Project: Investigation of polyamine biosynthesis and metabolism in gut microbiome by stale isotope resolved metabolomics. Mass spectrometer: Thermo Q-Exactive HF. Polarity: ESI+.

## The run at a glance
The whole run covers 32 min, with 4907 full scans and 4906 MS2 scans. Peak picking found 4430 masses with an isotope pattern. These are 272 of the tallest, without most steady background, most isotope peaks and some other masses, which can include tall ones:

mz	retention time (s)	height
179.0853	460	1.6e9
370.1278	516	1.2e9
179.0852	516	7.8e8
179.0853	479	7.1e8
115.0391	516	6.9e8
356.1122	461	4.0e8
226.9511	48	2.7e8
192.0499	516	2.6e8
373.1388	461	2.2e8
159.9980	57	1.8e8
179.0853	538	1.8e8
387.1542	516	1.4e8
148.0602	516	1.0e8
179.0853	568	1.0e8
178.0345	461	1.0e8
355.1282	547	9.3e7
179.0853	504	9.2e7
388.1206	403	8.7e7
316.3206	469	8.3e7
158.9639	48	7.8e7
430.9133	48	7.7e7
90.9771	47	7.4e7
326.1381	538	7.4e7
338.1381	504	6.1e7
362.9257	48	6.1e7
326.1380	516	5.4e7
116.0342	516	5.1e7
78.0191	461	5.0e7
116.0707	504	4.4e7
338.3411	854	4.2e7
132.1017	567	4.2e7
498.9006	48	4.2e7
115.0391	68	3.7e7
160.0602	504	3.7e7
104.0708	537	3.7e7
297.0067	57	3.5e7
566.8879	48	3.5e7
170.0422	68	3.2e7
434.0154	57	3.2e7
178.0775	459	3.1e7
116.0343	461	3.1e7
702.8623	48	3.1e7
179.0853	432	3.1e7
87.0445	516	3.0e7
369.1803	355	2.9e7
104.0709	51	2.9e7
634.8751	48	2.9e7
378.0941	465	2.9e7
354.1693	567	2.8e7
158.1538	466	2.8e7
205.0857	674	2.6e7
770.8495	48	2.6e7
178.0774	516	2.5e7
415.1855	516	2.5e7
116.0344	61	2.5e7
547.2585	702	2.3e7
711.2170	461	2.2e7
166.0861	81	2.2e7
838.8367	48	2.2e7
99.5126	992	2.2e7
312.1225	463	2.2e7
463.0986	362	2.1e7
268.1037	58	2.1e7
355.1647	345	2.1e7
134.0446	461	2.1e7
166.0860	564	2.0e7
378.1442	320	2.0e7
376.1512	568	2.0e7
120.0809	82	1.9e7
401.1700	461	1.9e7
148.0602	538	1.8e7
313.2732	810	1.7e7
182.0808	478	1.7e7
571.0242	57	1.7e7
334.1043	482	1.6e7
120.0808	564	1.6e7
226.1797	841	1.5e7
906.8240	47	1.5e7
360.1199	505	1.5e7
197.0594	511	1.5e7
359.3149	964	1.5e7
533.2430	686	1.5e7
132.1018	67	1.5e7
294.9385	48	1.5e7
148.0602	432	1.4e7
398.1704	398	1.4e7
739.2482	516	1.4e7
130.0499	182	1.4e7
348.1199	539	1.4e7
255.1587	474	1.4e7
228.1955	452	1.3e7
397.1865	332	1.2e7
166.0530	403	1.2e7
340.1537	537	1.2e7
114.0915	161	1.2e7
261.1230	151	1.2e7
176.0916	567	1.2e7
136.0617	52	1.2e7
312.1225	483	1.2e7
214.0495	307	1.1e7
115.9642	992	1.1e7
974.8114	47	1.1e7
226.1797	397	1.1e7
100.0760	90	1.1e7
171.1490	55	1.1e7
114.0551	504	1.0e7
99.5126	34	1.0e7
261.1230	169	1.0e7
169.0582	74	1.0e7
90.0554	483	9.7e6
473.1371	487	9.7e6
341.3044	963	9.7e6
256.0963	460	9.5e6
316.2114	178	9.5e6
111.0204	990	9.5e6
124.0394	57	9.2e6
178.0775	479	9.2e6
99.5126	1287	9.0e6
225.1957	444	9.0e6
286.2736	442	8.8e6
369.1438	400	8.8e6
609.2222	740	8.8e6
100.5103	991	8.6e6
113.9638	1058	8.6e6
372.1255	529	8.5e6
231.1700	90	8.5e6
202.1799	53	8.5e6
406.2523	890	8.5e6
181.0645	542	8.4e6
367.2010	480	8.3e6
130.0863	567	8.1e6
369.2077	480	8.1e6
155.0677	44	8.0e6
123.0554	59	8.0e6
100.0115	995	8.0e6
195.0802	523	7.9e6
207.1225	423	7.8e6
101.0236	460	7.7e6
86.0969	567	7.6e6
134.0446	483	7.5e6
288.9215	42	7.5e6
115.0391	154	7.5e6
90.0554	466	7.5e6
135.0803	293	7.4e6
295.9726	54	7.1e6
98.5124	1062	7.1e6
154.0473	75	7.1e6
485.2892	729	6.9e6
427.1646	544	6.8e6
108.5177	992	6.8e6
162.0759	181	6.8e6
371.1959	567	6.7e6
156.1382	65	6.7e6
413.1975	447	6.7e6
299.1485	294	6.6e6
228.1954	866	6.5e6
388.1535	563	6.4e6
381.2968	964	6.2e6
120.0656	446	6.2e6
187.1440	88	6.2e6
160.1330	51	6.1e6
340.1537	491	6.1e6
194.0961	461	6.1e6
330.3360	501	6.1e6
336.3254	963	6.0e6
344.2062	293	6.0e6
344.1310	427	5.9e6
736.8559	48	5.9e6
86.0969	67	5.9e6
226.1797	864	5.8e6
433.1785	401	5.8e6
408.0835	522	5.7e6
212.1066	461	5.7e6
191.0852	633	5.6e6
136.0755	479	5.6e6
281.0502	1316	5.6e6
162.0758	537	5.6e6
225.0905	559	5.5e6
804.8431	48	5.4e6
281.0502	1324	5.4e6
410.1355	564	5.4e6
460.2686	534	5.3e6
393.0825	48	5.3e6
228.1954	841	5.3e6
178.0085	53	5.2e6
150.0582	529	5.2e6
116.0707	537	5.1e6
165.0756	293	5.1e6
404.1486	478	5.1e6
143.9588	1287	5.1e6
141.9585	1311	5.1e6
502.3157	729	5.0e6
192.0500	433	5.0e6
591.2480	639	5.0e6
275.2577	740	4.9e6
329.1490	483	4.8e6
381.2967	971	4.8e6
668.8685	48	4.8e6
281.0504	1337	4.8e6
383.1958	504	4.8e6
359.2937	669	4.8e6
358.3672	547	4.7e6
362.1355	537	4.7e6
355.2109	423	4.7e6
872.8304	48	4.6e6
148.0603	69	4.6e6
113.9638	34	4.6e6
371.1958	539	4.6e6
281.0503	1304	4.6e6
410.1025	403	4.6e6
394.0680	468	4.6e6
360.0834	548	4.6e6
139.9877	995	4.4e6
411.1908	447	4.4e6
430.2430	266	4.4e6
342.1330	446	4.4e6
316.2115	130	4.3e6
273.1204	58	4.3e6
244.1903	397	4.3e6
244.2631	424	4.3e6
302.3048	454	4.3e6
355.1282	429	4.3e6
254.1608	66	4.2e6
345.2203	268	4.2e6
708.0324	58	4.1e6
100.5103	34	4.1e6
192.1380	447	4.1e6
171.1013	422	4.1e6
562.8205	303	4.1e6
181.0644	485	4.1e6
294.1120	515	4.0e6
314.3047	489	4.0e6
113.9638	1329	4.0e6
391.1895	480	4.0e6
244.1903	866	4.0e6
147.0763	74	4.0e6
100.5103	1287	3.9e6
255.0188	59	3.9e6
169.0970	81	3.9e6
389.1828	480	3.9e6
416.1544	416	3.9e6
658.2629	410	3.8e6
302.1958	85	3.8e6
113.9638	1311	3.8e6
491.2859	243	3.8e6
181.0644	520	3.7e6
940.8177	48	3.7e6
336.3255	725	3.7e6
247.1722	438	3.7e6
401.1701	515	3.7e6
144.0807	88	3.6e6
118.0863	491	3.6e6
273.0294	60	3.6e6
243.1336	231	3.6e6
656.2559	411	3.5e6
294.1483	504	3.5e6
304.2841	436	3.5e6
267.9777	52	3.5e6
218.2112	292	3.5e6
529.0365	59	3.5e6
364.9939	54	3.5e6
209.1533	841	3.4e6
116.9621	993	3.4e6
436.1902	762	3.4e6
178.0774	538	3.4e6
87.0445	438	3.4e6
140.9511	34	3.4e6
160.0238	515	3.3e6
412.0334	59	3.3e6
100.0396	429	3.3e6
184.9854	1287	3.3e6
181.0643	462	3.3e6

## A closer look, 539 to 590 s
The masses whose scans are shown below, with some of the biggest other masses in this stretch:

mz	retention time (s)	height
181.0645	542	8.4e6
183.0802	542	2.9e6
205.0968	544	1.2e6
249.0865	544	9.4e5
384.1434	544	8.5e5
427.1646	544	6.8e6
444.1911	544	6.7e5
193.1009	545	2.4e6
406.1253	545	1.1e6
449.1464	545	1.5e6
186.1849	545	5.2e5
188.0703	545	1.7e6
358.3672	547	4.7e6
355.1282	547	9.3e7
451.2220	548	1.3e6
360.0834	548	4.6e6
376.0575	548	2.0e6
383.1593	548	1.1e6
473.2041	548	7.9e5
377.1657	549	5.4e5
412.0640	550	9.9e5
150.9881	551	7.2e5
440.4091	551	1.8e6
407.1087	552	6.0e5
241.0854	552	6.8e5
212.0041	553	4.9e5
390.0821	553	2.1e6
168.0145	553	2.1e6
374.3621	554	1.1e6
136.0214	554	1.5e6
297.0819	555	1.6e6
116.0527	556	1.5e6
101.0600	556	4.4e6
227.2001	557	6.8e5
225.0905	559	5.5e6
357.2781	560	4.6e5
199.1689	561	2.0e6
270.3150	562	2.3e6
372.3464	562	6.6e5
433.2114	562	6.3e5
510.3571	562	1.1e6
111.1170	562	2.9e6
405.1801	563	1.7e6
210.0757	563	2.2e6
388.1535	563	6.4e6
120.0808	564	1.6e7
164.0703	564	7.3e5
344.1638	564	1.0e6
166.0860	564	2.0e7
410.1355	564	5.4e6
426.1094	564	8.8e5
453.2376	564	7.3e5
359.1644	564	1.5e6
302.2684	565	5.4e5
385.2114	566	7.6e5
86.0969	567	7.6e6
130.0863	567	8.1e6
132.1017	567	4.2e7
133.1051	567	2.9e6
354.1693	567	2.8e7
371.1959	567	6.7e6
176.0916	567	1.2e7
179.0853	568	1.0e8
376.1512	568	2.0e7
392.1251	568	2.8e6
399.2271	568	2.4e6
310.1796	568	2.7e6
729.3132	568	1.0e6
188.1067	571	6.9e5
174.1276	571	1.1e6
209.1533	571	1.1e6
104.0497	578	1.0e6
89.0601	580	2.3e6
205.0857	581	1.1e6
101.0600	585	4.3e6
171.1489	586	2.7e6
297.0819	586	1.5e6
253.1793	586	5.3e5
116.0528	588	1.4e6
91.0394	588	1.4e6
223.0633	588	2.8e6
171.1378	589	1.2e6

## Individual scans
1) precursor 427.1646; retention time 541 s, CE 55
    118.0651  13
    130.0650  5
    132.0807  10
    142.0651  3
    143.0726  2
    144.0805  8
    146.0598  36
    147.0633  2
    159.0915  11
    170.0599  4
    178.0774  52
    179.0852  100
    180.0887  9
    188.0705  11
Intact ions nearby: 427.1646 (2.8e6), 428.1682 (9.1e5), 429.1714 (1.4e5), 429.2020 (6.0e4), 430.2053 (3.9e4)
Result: O=C(NC(Cc1c[nH]c2ccccc12)C(=O)O)OCC1c2ccccc2-c2ccccc21; C26H22N2O4, [M+H]+. No standard was run. Confidence 0.90. Class: Fluorenes.
Peak formulas, by exact mass:
  188.0705 = C11H10NO2+ (piece *C(Cc1c[nH]c2ccccc12)C(=O)O)
  179.0852 = C14H11+ (piece *CC1c2ccccc2-c2ccccc21)
  178.0774 = C14H10+•
  170.0599 = C11H8NO+
  159.0915 = C10H11N2+ tryptophan immonium
  146.0598 = C9H8NO+
  144.0805 = C10H10N+
  132.0807 = C9H10N+ (piece *Cc1c[nH]c2ccccc12)
  130.0650 = C9H8N+ indolylmethyl (quinolinium)
  118.0651 = C8H8N+ (piece *c1c[nH]c2ccccc12)
Candidates for C26H22N2O4 [M+H]+, with the chance of each:
  O=C(NC(Cc1c[nH]c2ccccc12)C(=O)O)OCC1c2ccccc2-c2ccccc21: 90%
  something else: 10%

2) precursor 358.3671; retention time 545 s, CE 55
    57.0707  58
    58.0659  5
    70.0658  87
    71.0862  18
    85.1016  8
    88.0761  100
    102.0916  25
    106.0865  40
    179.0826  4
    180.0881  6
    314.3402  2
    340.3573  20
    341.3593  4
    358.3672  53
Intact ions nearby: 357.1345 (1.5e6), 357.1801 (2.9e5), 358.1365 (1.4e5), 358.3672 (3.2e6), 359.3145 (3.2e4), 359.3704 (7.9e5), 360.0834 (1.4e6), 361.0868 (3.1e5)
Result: The ion is C22H48NO2+. Confidence 1.00.
Peak formulas, by exact mass:
  358.3672 = C22H48NO2+ (precursor)
  340.3573 = C22H46NO+ (loss of H2O)
  85.1016 = C6H13+
  71.0862 = C5H11+
  57.0707 = C4H9+

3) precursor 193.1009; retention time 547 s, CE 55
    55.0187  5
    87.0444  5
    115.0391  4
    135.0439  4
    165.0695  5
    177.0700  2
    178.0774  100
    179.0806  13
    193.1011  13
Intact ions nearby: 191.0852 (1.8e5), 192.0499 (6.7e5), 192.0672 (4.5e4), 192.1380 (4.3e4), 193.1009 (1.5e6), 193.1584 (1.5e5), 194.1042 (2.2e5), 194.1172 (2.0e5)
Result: The ion is C15H13+. Confidence 0.96.
Peak formulas, by exact mass:
  193.1011 = C15H13+ (precursor)
  178.0774 = C14H10+•
  165.0695 = C13H9+ (loss of C2H4)
Candidates for C15H14O [M+H-H2O]+, with the chance of each:
  10-methyl-9,10-dihydroanthracen-9-ol, CC1c2ccccc2C(O)c2ccccc21: 9%
  p-Methoxystilbene, COc1ccc(C=Cc2ccccc2)cc1: 7%
  something else: 84%

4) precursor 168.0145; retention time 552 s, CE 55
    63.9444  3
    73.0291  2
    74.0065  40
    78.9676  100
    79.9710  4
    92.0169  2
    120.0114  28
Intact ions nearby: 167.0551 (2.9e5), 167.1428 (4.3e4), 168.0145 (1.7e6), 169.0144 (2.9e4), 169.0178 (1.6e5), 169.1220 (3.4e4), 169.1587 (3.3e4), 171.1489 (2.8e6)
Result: Likely S-Methylthiocysteine, CSSCC(N)C(=O)O (C4H9NO2S2, [M+H]+). Confidence 0.72. Class: Carboxylic acids and derivatives.
Peak formulas, by exact mass:
  120.0114 = C3H6NO2S+ (loss of CH4S)
  78.9676 = CH3S2+ (loss of C3H7NO2)
  74.0065 = C2H4NS+ (loss of C2H6O2S)
Candidates for C4H9NO2S2 [M+H]+, with the chance of each:
  S-Methylthiocysteine, CSSCC(N)C(=O)O: 72%
  something else: 28%

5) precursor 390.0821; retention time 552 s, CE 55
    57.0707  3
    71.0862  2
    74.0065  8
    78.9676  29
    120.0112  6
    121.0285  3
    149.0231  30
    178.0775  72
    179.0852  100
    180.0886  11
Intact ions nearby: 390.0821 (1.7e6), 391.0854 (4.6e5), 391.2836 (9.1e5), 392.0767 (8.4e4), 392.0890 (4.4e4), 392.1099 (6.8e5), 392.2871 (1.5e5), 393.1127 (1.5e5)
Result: The ion is C19H20NO4S2+. Confidence 0.99. Class: Fluorenes.
Peak formulas, by exact mass:
  179.0852 = C14H11+
  178.0775 = C14H10+•
  149.0231 = C8H5O3+
  120.0112 = C3H6NO2S+
  78.9676 = CH3S2+
  74.0065 = C2H4NS+

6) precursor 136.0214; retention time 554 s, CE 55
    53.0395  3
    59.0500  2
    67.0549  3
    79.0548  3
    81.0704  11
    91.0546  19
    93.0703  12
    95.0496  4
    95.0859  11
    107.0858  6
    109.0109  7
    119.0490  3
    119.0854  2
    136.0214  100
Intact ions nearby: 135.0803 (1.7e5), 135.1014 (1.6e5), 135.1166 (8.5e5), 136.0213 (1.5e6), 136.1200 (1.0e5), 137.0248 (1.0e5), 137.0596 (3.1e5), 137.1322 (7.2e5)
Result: Ion formula probably C7H6NS+.

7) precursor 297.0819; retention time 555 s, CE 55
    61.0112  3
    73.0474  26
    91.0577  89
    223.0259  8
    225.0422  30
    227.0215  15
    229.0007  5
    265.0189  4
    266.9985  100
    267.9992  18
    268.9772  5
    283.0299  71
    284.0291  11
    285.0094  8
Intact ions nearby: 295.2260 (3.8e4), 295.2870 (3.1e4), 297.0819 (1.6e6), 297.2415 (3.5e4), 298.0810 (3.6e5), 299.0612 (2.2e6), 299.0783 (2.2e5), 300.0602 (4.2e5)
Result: Reads as siloxane background ion. Confidence 0.95.

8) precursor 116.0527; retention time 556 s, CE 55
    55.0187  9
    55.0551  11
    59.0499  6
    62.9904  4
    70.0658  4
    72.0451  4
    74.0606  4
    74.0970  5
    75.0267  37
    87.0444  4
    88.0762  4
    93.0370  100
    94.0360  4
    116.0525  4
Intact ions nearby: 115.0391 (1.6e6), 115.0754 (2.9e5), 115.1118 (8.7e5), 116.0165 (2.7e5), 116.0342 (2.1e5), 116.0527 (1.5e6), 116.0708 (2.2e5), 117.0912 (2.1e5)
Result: Ion formula probably C5H10NS+. Some main peaks are unassigned, so the spectrum may be mixed.

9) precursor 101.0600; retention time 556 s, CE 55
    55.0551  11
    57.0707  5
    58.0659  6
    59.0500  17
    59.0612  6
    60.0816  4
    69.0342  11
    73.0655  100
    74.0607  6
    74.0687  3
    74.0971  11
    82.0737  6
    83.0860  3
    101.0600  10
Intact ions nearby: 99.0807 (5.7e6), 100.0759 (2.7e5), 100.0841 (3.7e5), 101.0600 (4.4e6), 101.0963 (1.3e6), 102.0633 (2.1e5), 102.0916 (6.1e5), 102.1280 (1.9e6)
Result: Ion formula probably C5H9O2+. Confidence 0.70.
Peak formulas, by exact mass:
  101.0600 = C5H9O2+ (precursor)
  73.0655 = C4H9O+ (loss of CO)
  69.0342 = C4H5O+ (loss of CH4O)
  59.0500 = C3H7O+ (loss of C2H2O)
  57.0707 = C4H9+ (loss of CO2)
  55.0551 = C4H7+ (loss of CH2O2)
Candidates for C5H8O2 [M+H]+, with the chance of each:
  Acetylacetone, CC(=O)CC(C)=O: 29%
  something else: 71%

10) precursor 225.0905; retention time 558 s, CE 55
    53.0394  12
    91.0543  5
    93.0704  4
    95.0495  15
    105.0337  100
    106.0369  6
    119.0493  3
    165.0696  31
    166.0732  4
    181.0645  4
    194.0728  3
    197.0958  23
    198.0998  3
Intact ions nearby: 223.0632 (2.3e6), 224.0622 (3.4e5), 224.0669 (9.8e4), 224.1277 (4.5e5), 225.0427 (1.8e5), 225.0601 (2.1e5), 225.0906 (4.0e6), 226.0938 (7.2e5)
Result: The ion is C15H13O2+. Confidence 1.00.
Peak formulas, by exact mass:
  197.0958 = C14H13O+ (loss of CO)
  165.0696 = C13H9+ (loss of C2H4O2)
  105.0337 = C7H5O+
  95.0495 = C6H7O+
  93.0704 = C7H9+
  91.0543 = C7H7+
  53.0394 = C4H5+
Candidates for C15H14O3 [M+H-H2O]+, with the chance of each:
  methyl 2-hydroxy-2,2-diphenylacetate, COC(=O)C(O)(c1ccccc1)c1ccccc1: 12%
  2-hydroxy-2-methoxy-1,2-diphenylethanone, COC(O)(C(=O)c1ccccc1)c1ccccc1 (in silico): 6%
  something else: 82%

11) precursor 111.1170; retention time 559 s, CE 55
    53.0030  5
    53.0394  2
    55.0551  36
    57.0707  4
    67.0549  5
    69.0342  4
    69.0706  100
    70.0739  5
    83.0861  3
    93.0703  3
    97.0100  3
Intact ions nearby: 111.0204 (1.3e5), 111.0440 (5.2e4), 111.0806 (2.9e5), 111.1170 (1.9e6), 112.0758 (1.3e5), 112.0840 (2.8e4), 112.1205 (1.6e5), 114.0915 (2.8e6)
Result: The ion is C8H15+. Confidence 1.00.
Peak formulas, by exact mass:
  69.0706 = C5H9+ (loss of C3H6)
  67.0549 = C5H7+ (loss of C3H8)
  55.0551 = C4H7+ (loss of C4H8)

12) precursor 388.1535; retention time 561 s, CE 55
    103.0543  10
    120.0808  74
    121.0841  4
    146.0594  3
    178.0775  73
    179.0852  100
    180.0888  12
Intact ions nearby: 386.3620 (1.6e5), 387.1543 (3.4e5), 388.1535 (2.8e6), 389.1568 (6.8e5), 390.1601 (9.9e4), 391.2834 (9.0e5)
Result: Ion C24H22NO4+, likely [M+H]+ of C24H21NO4; structure open. Confidence 0.98.
Peak formulas, by exact mass:
  179.0852 = C14H11+
  178.0775 = C14H10+•
  120.0808 = C8H10N+
  103.0543 = C8H7+
Candidates for C24H21NO4 [M+H]+, with the chance of each:
  Fmoc-phenylalanine, O=C(NC(Cc1ccccc1)C(=O)O)OCC1c2ccccc2-c2ccccc21: 50%
  CN(C(=O)OCC1c2ccccc2-c2ccccc21)C(C(=O)O)c1ccccc1: 5%
  O=C(NCC(C(=O)O)c1ccccc1)OCC1c2ccccc2-c2ccccc21: 5%
  something else: 40%

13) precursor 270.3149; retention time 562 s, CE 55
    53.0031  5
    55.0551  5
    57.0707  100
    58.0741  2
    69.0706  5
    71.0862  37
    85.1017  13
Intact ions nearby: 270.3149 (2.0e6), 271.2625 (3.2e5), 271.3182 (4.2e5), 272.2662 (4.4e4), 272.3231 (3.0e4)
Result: The ion is C18H40N+. Confidence 1.00.
Peak formulas, by exact mass:
  85.1017 = C6H13+
  71.0862 = C5H11+
  69.0706 = C5H9+
  57.0707 = C4H9+
  55.0551 = C4H7+

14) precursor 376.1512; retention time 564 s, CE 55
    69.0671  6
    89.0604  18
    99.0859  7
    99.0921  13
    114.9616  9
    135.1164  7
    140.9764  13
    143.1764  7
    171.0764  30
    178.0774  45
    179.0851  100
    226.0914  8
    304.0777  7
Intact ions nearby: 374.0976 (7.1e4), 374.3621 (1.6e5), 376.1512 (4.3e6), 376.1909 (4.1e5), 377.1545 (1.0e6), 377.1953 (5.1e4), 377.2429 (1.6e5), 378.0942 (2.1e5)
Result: Tentatively Fmoc-L-leucine, CC(C)CC(NC(=O)OCC1c2ccccc2-c2ccccc21)C(=O)O or a related isomer (C21H23NO4, [M+Na]+). This ion alone may not settle the call. Confidence 0.58.
Peak formulas, by exact mass:
  179.0851 = C14H11+
  178.0774 = C14H10+•
  135.1164 = C10H15+

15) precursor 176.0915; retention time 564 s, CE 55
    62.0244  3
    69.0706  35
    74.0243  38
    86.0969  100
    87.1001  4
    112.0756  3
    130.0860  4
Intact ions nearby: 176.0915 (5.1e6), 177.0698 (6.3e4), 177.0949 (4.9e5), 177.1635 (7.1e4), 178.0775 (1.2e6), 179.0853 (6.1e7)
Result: Ion C7H14NO4+, likely [M+H]+ of C7H13NO4; structure open. Confidence 0.99.
Peak formulas, by exact mass:
  86.0969 = C5H12N+ (loss of C2H2O4)
  74.0243 = C2H4NO2+
  69.0706 = C5H9+
Candidates for C7H13NO4 [M+H]+, with the chance of each:
  2-(carboxyamino)-4-methylpentanoic acid, CC(C)CC(NC(=O)O)C(=O)O (in silico): 15%
  5,5-dihydroxy-4-(2-methylpropyl)-1,3-oxazolidin-2-one, CC(C)CC1NC(=O)OC1(O)O: 3%
  something else: 82%

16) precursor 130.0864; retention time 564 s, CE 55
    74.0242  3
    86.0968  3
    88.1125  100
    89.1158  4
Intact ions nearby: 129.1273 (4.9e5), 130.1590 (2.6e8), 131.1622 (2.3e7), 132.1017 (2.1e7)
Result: Ion formula probably C6H12NO2+. This spectrum alone may not be enough to confirm it. Some main peaks are unassigned, so the spectrum may be mixed. The spectrum may be mixed.

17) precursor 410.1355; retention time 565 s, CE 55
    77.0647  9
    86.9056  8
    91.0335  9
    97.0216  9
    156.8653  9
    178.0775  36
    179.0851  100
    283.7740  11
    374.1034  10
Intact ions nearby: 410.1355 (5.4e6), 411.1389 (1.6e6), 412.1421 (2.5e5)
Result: Elutes with scan 12, and the two masses fit one molecule, C24H21NO4, as [M+H]+ there and [M+Na]+ here. That would make the ion C24H21NNaO4+.
Peak formulas, by exact mass:
  179.0851 = C14H11+
  178.0775 = C14H10+•

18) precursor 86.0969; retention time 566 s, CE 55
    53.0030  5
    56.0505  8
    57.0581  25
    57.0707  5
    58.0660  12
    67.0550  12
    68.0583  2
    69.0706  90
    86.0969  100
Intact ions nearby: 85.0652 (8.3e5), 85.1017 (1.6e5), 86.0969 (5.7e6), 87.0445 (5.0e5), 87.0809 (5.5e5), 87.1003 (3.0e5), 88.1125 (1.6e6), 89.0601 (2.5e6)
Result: Appears at about the same time as scan 15, whose fragments include this mass, so it may be a piece formed before the scan. From this scan alone: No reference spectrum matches. No confident formula. Losses from the precursor: NH3 to 69.0706, C2H4 to 58.0660.

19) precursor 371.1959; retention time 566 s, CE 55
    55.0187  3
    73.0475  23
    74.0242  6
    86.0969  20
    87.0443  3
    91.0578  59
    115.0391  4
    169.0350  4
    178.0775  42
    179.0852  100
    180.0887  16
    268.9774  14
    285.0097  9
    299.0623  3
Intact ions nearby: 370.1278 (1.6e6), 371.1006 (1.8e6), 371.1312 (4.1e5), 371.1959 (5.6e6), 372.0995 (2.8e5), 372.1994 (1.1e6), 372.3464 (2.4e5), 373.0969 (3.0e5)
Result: Appears at about the same time as scan 14, and together they fit one molecule, C21H23NO4, as [M+Na]+ there and [M+NH4]+ here. That would make the ion C21H27N2O4+.
Peak formulas, by exact mass:
  179.0852 = C14H11+
  178.0775 = C14H10+•
  86.0969 = C5H12N+
  74.0242 = C2H4NO2+
Candidates for C21H23NO4 [M+NH4]+, with the chance of each:
  Fmoc-L-leucine, CC(C)CC(NC(=O)OCC1c2ccccc2-c2ccccc21)C(=O)O: 27%
  FMOC-L-Isoleucine, CCC(C)C(NC(=O)OCC1c2ccccc2-c2ccccc21)C(=O)O: 12%
  Fmoc-Nle-OH, CCCCC(NC(=O)OCC1c2ccccc2-c2ccccc21)C(=O)O: 4%
  something else: 57%

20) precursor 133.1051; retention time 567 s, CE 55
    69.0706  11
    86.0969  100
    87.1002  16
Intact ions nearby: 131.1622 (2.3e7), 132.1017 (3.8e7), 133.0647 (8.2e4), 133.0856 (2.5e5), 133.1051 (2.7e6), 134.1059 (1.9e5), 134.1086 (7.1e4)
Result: Ion C6H14NO2+, likely [M+H]+ of C6H13NO2; structure open. Confidence 0.74. Class: Carboxylic acids and derivatives. What was isolated is the M+1 isotope of that ion.

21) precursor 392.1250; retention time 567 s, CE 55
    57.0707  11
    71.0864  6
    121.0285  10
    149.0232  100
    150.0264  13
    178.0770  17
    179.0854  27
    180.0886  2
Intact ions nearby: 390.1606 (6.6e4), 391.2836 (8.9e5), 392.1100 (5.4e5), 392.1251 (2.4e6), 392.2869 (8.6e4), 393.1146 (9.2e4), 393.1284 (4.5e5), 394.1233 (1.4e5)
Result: Comes out with scan 14, and the two masses fit one molecule, C21H23NO4, as [M+Na]+ there and [M+K]+ here. Without that clue: Tentatively FMOC-L-Isoleucine, CCC(C)C(NC(=O)OCC1c2ccccc2-c2ccccc21)C(=O)O or a related isomer (C21H23NO4, [M+K]+). This ion alone may not settle the call. Confidence 0.55.
Peak formulas, by exact mass:
  179.0854 = C14H11+
  149.0232 = C8H5O3+
  121.0285 = C7H5O2+
  71.0864 = C5H11+
  57.0707 = C4H9+

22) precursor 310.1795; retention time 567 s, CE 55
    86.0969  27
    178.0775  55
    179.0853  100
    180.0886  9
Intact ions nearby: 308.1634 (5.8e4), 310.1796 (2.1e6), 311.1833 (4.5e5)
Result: The ion is C20H24NO2+. Confidence 1.00.
Peak formulas, by exact mass:
  179.0853 = C14H11+
  178.0775 = C14H10+•
  86.0969 = C5H12N+

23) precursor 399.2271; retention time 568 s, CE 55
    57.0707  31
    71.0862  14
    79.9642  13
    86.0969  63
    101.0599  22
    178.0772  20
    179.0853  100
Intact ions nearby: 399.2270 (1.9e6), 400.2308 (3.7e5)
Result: Tentatively Cc1ccc2c(c1)C(COC(=O)NC(CC(C)C)C(=O)O)c1cc(C)ccc1-2 or a related isomer (C23H27NO4, [M+NH4]+). Confidence 0.60.
Peak formulas, by exact mass:
  179.0853 = C14H11+
  178.0772 = C14H10+•
  101.0599 = C5H9O2+
  86.0969 = C5H12N+
  71.0862 = C5H11+
  57.0707 = C4H9+

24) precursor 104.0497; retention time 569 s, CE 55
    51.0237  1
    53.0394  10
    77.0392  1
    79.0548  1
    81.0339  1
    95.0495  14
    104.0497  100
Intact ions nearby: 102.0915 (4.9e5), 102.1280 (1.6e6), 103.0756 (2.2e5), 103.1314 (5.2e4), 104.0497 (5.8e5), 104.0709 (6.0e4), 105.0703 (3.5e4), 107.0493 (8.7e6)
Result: The ion is C7H6N+.

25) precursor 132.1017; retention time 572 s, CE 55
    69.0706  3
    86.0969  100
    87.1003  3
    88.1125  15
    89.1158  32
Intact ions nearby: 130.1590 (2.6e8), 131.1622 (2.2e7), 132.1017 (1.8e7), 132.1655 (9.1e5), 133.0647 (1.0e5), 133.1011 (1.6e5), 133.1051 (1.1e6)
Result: Ion C6H14NO2+, likely [M+H]+ of C6H13NO2; structure open. Confidence 0.80. Class: Carboxylic acids and derivatives.
Peak formulas, by exact mass:
  88.1125 = C5H14N+ (loss of CO2)
  86.0969 = C5H12N+ (loss of CH2O2)
Candidates for C6H13NO2 [M+H]+, with the chance of each:
  Leucine, CC(C)CC(N)C(=O)O: 30%
  Norleucine, CCCCC(N)C(=O)O: 8%
  something else: 62%

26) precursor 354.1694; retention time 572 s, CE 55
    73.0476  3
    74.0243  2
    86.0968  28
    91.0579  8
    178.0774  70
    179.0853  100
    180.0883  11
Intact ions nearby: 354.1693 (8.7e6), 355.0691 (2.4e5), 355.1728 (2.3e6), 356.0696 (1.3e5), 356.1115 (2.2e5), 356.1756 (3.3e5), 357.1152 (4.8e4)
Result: Appears at about the same time as scan 14, and the two masses fit one molecule, C21H23NO4, as [M+Na]+ there and [M+H]+ here. That would make the ion C21H24NO4+.
Peak formulas, by exact mass:
  179.0853 = C14H11+
  178.0774 = C14H10+•
  86.0968 = C5H12N+

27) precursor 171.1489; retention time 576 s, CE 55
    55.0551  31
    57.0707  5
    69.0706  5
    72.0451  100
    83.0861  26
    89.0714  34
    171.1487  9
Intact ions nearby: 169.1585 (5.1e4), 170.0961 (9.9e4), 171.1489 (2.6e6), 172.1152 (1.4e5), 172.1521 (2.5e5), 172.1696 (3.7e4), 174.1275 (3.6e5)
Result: Ion C9H19N2O+, likely [M+H]+ of C9H18N2O; structure open. Confidence 0.88.
Peak formulas, by exact mass:
  171.1487 = C9H19N2O+ (precursor)
  89.0714 = C3H9N2O+ (loss of C6H10)
  83.0861 = C6H11+ (loss of C3H8N2O)
  72.0451 = C3H6NO+ (loss of C6H13N)
  69.0706 = C5H9+
  57.0707 = C4H9+
  55.0551 = C4H7+
Candidates for C9H18N2O [M+H]+, with the chance of each:
  3-Cyclohexyl-1,1-dimethylurea, CN(C)C(=O)NC1CCCCC1: 27%
  something else: 73%

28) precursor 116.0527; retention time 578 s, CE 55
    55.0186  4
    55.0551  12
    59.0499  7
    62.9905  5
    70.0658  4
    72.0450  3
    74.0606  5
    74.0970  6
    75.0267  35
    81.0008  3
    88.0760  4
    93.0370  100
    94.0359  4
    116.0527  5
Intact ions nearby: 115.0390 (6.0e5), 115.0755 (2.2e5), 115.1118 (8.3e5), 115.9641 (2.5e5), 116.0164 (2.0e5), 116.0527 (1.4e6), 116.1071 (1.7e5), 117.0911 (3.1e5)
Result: Ion formula probably C5H10NS+. Some main peaks are unassigned, so the spectrum may be mixed.

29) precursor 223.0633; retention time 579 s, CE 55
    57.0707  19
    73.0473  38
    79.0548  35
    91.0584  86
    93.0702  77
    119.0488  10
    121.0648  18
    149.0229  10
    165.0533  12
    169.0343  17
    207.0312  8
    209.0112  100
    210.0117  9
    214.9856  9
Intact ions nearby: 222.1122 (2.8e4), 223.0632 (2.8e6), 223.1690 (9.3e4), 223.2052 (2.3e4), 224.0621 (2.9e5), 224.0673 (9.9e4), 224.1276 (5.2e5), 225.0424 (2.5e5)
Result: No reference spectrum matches. No confident formula. Fragments with one fitting formula: 121.0648 C8H9O+, 93.0702 C7H9+, 79.0548 C6H7+.

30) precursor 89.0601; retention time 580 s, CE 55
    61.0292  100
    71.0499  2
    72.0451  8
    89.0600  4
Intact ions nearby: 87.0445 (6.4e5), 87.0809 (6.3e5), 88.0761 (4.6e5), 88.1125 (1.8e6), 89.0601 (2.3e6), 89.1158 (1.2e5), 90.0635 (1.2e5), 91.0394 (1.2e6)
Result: Ion C4H9O2+, likely [M+H]+ of C4H8O2; structure open. Confidence 0.76.
Peak formulas, by exact mass:
  89.0600 = C4H9O2+ (precursor)
  61.0292 = C2H5O2+ (loss of C2H4)
Candidates for C4H8O2 [M+H]+, with the chance of each:
  Ethyl acetate, CCOC(C)=O: 41%
  2-methoxy-3-methyloxirane, COC1OC1C: 5%
  2-methyloxetan-2-ol, CC1(O)CCO1: 4%
  something else: 50%

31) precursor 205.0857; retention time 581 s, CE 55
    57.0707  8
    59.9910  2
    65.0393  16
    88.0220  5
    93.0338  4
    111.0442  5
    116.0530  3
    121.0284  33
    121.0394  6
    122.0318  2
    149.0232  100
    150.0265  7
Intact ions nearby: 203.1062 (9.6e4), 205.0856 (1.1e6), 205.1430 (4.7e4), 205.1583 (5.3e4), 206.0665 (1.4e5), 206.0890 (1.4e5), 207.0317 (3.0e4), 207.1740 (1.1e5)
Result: [M+H-H2O]+ of C12H14O4; probably Monobutyl phthalate, CCCCOC(=O)c1ccccc1C(=O)O or a near isomer. Confidence 0.87. Class: Benzene and substituted derivatives.
Peak formulas, by exact mass:
  149.0232 = C8H5O3+ (loss of C4H8)
  121.0284 = C7H5O2+ (loss of C5H8O)
  111.0442 = C6H7O2+ (loss of C6H6O)
  93.0338 = C6H5O+
  65.0393 = C5H5+
  57.0707 = C4H9+
Candidates for C12H14O4 [M+H-H2O]+, with the chance of each:
  Monobutyl phthalate, CCCCOC(=O)c1ccccc1C(=O)O: 45%
  something else: 55%

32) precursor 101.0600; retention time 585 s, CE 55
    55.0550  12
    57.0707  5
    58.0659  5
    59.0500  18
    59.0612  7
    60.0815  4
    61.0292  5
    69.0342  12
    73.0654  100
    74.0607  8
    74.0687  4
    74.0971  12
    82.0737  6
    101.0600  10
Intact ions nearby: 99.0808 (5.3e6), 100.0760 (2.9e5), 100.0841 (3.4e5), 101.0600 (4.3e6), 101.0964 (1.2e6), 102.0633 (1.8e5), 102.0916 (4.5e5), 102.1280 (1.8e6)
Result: Ion formula probably C5H9O2+. Confidence 0.70.
Peak formulas, by exact mass:
  101.0600 = C5H9O2+ (precursor)
  73.0654 = C4H9O+ (loss of CO)
  69.0342 = C4H5O+ (loss of CH4O)
  61.0292 = C2H5O2+ (loss of C3H4)
  59.0500 = C3H7O+ (loss of C2H2O)
  57.0707 = C4H9+ (loss of CO2)
  55.0550 = C4H7+ (loss of CH2O2)
Candidates for C5H8O2 [M+H]+, with the chance of each:
  Acetylacetone, CC(=O)CC(C)=O: 28%
  something else: 72%

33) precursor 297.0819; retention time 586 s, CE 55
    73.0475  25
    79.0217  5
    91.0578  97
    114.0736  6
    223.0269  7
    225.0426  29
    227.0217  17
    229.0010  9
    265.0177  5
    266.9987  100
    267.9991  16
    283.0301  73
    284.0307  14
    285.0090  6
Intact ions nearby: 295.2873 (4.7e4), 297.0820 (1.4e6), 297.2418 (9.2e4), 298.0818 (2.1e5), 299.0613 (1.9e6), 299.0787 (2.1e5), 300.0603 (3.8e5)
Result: Reads as siloxane background ion. Confidence 0.95.

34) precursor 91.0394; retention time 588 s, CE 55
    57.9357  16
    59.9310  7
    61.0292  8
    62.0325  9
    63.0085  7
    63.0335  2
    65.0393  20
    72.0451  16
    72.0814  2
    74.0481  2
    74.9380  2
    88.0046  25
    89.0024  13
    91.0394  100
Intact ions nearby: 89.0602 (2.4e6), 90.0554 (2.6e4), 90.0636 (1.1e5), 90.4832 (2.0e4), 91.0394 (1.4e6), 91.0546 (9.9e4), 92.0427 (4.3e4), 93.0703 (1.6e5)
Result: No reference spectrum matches. No confident formula. Losses from the precursor: C2H4 to 63.0085, CH2O to 61.0292.

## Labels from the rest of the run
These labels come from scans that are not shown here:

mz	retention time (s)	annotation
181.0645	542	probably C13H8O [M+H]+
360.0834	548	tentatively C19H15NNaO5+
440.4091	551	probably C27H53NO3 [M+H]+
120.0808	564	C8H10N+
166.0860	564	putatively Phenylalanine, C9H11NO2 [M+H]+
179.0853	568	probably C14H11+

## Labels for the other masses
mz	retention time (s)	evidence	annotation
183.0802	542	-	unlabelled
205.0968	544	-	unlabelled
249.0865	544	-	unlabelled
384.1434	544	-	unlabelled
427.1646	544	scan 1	O=C(NC(Cc1c[nH]c2ccccc12)C(=O)O)OCC1c2ccccc2-c2ccccc21, C26H22N2O4 [M+H]+
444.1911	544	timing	probably [M+NH4]+ of the molecule that gives 427.1646 (C26H22N2O4)
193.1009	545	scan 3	C15H13+
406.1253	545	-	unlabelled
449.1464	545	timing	probably [M+Na]+ of the molecule that gives 427.1646 (C26H22N2O4)
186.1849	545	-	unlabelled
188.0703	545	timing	probably an in-source fragment of the molecule that gives 427.1646 (C26H22N2O4)
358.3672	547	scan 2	C22H48NO2+
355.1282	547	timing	probably [M+NH4]+ of the molecule that gives 360.0834 (tentatively C19H15NO5)
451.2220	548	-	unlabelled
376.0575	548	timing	probably [M+K]+ of the molecule that gives 360.0834 (tentatively C19H15NO5)
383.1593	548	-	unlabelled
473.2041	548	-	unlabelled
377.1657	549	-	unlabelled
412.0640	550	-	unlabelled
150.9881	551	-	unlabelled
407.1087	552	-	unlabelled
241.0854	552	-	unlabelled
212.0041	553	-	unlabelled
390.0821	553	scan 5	C19H20NO4S2+
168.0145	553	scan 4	likely S-Methylthiocysteine, C4H9NO2S2 [M+H]+
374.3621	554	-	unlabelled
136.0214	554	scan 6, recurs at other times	tentatively C7H6NS+ (perhaps background, or a peak's tail)
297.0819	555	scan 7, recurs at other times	probably a siloxane background ion (perhaps background, or a peak's tail)
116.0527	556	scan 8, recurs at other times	tentatively C5H10NS+ (the spectrum may be mixed) (perhaps background, or a peak's tail)
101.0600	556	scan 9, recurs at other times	tentatively C5H9O2+ (perhaps background, or a peak's tail)
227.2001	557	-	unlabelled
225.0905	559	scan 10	C15H13O2+
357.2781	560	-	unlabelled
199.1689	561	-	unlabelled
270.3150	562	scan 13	C18H40N+
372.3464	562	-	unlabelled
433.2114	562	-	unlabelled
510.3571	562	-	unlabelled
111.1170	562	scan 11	C8H15+
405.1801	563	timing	probably [M+NH4]+ of the molecule that gives 388.1535 (C24H21NO4)
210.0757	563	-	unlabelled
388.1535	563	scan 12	probably C24H21NO4 [M+H]+
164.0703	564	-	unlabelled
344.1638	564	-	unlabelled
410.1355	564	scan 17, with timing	probably [M+Na]+ of the molecule that gives 388.1535 (C24H21NO4)
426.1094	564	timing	probably [M+K]+ of the molecule that gives 388.1535 (C24H21NO4)
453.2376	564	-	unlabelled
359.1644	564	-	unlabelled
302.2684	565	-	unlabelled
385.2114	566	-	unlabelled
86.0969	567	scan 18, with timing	probably an in-source fragment of the molecule that gives 132.1017 (C6H13NO2)
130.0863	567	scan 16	tentatively C6H12NO2+ (the spectrum may be mixed)
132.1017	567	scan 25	probably C6H13NO2 [M+H]+
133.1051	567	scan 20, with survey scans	probably an isotope peak of 132.1017
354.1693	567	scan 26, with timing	probably [M+H]+ of the molecule that gives 376.1512 (tentatively Fmoc-L-leucine or an isomer)
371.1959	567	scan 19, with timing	probably [M+NH4]+ of the molecule that gives 376.1512 (tentatively Fmoc-L-leucine or an isomer)
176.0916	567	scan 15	probably C7H13NO4 [M+H]+
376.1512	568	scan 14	tentatively Fmoc-L-leucine or an isomer, C21H23NO4 [M+Na]+
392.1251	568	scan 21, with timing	tentatively FMOC-L-Isoleucine or an isomer, C21H23NO4 [M+K]+, though it may just be [M+K]+ of the molecule that gives 376.1512 (tentatively Fmoc-L-leucine or an isomer)
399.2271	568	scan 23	tentatively Cc1ccc2c(c1)C(COC(=O)NC(CC(C)C)C(=O)O)c1cc(C)ccc1-2 or an isomer, C23H27NO4 [M+NH4]+
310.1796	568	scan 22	C20H24NO2+
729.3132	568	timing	probably [2M+Na]+ of the molecule that gives 376.1512 (tentatively Fmoc-L-leucine or an isomer)
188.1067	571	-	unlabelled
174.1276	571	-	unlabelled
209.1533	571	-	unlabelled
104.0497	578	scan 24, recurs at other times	probably C7H6N+ (perhaps background, or a peak's tail)
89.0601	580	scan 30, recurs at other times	probably C4H8O2 [M+H]+ (perhaps background, or a peak's tail)
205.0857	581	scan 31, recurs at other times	likely Monobutyl phthalate or an isomer, C12H14O4 [M+H-H2O]+, usually a lab contaminant (perhaps background, or a peak's tail)
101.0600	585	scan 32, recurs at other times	tentatively C5H9O2+ (perhaps background, or a peak's tail)
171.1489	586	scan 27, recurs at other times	probably C9H18N2O [M+H]+ (perhaps background, or a peak's tail)
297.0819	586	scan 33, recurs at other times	probably a siloxane background ion (perhaps background, or a peak's tail)
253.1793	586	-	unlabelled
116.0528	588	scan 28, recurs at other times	tentatively C5H10NS+ (the spectrum may be mixed) (perhaps background, or a peak's tail)
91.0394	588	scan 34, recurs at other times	unlabelled (perhaps background, or a peak's tail)
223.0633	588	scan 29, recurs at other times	unlabelled (perhaps background, or a peak's tail)
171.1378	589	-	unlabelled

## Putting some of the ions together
- At 544 s, 4 masses probably come from one molecule, O=C(NC(Cc1c[nH]c2ccccc12)C(=O)O)OCC1c2ccccc2-c2ccccc21 (C26H22N2O4): 427.1646 [M+H]+, 449.1464 [M+Na]+, 444.1911 [M+NH4]+ and 188.0703 fragment.
- At 548 s, 3 masses probably come from one molecule, C19H15NO5: 360.0834 [M+Na]+, 355.1282 [M+NH4]+ and 376.0575 [M+K]+.
- At 563 s, 4 masses probably come from one molecule, C24H21NO4: 388.1535 [M+H]+, 410.1355 [M+Na]+, 405.1801 [M+NH4]+ and 426.1094 [M+K]+.
- At 567 s, 2 masses probably come from one molecule, C6H13NO2: 132.1017 [M+H]+ and 86.0969 fragment.
- At 568 s, 4 masses probably come from one molecule, tentatively Fmoc-L-leucine or an isomer (C21H23NO4): 376.1512 [M+Na]+, 354.1693 [M+H]+, 371.1959 [M+NH4]+ and 729.3132 [2M+Na]+.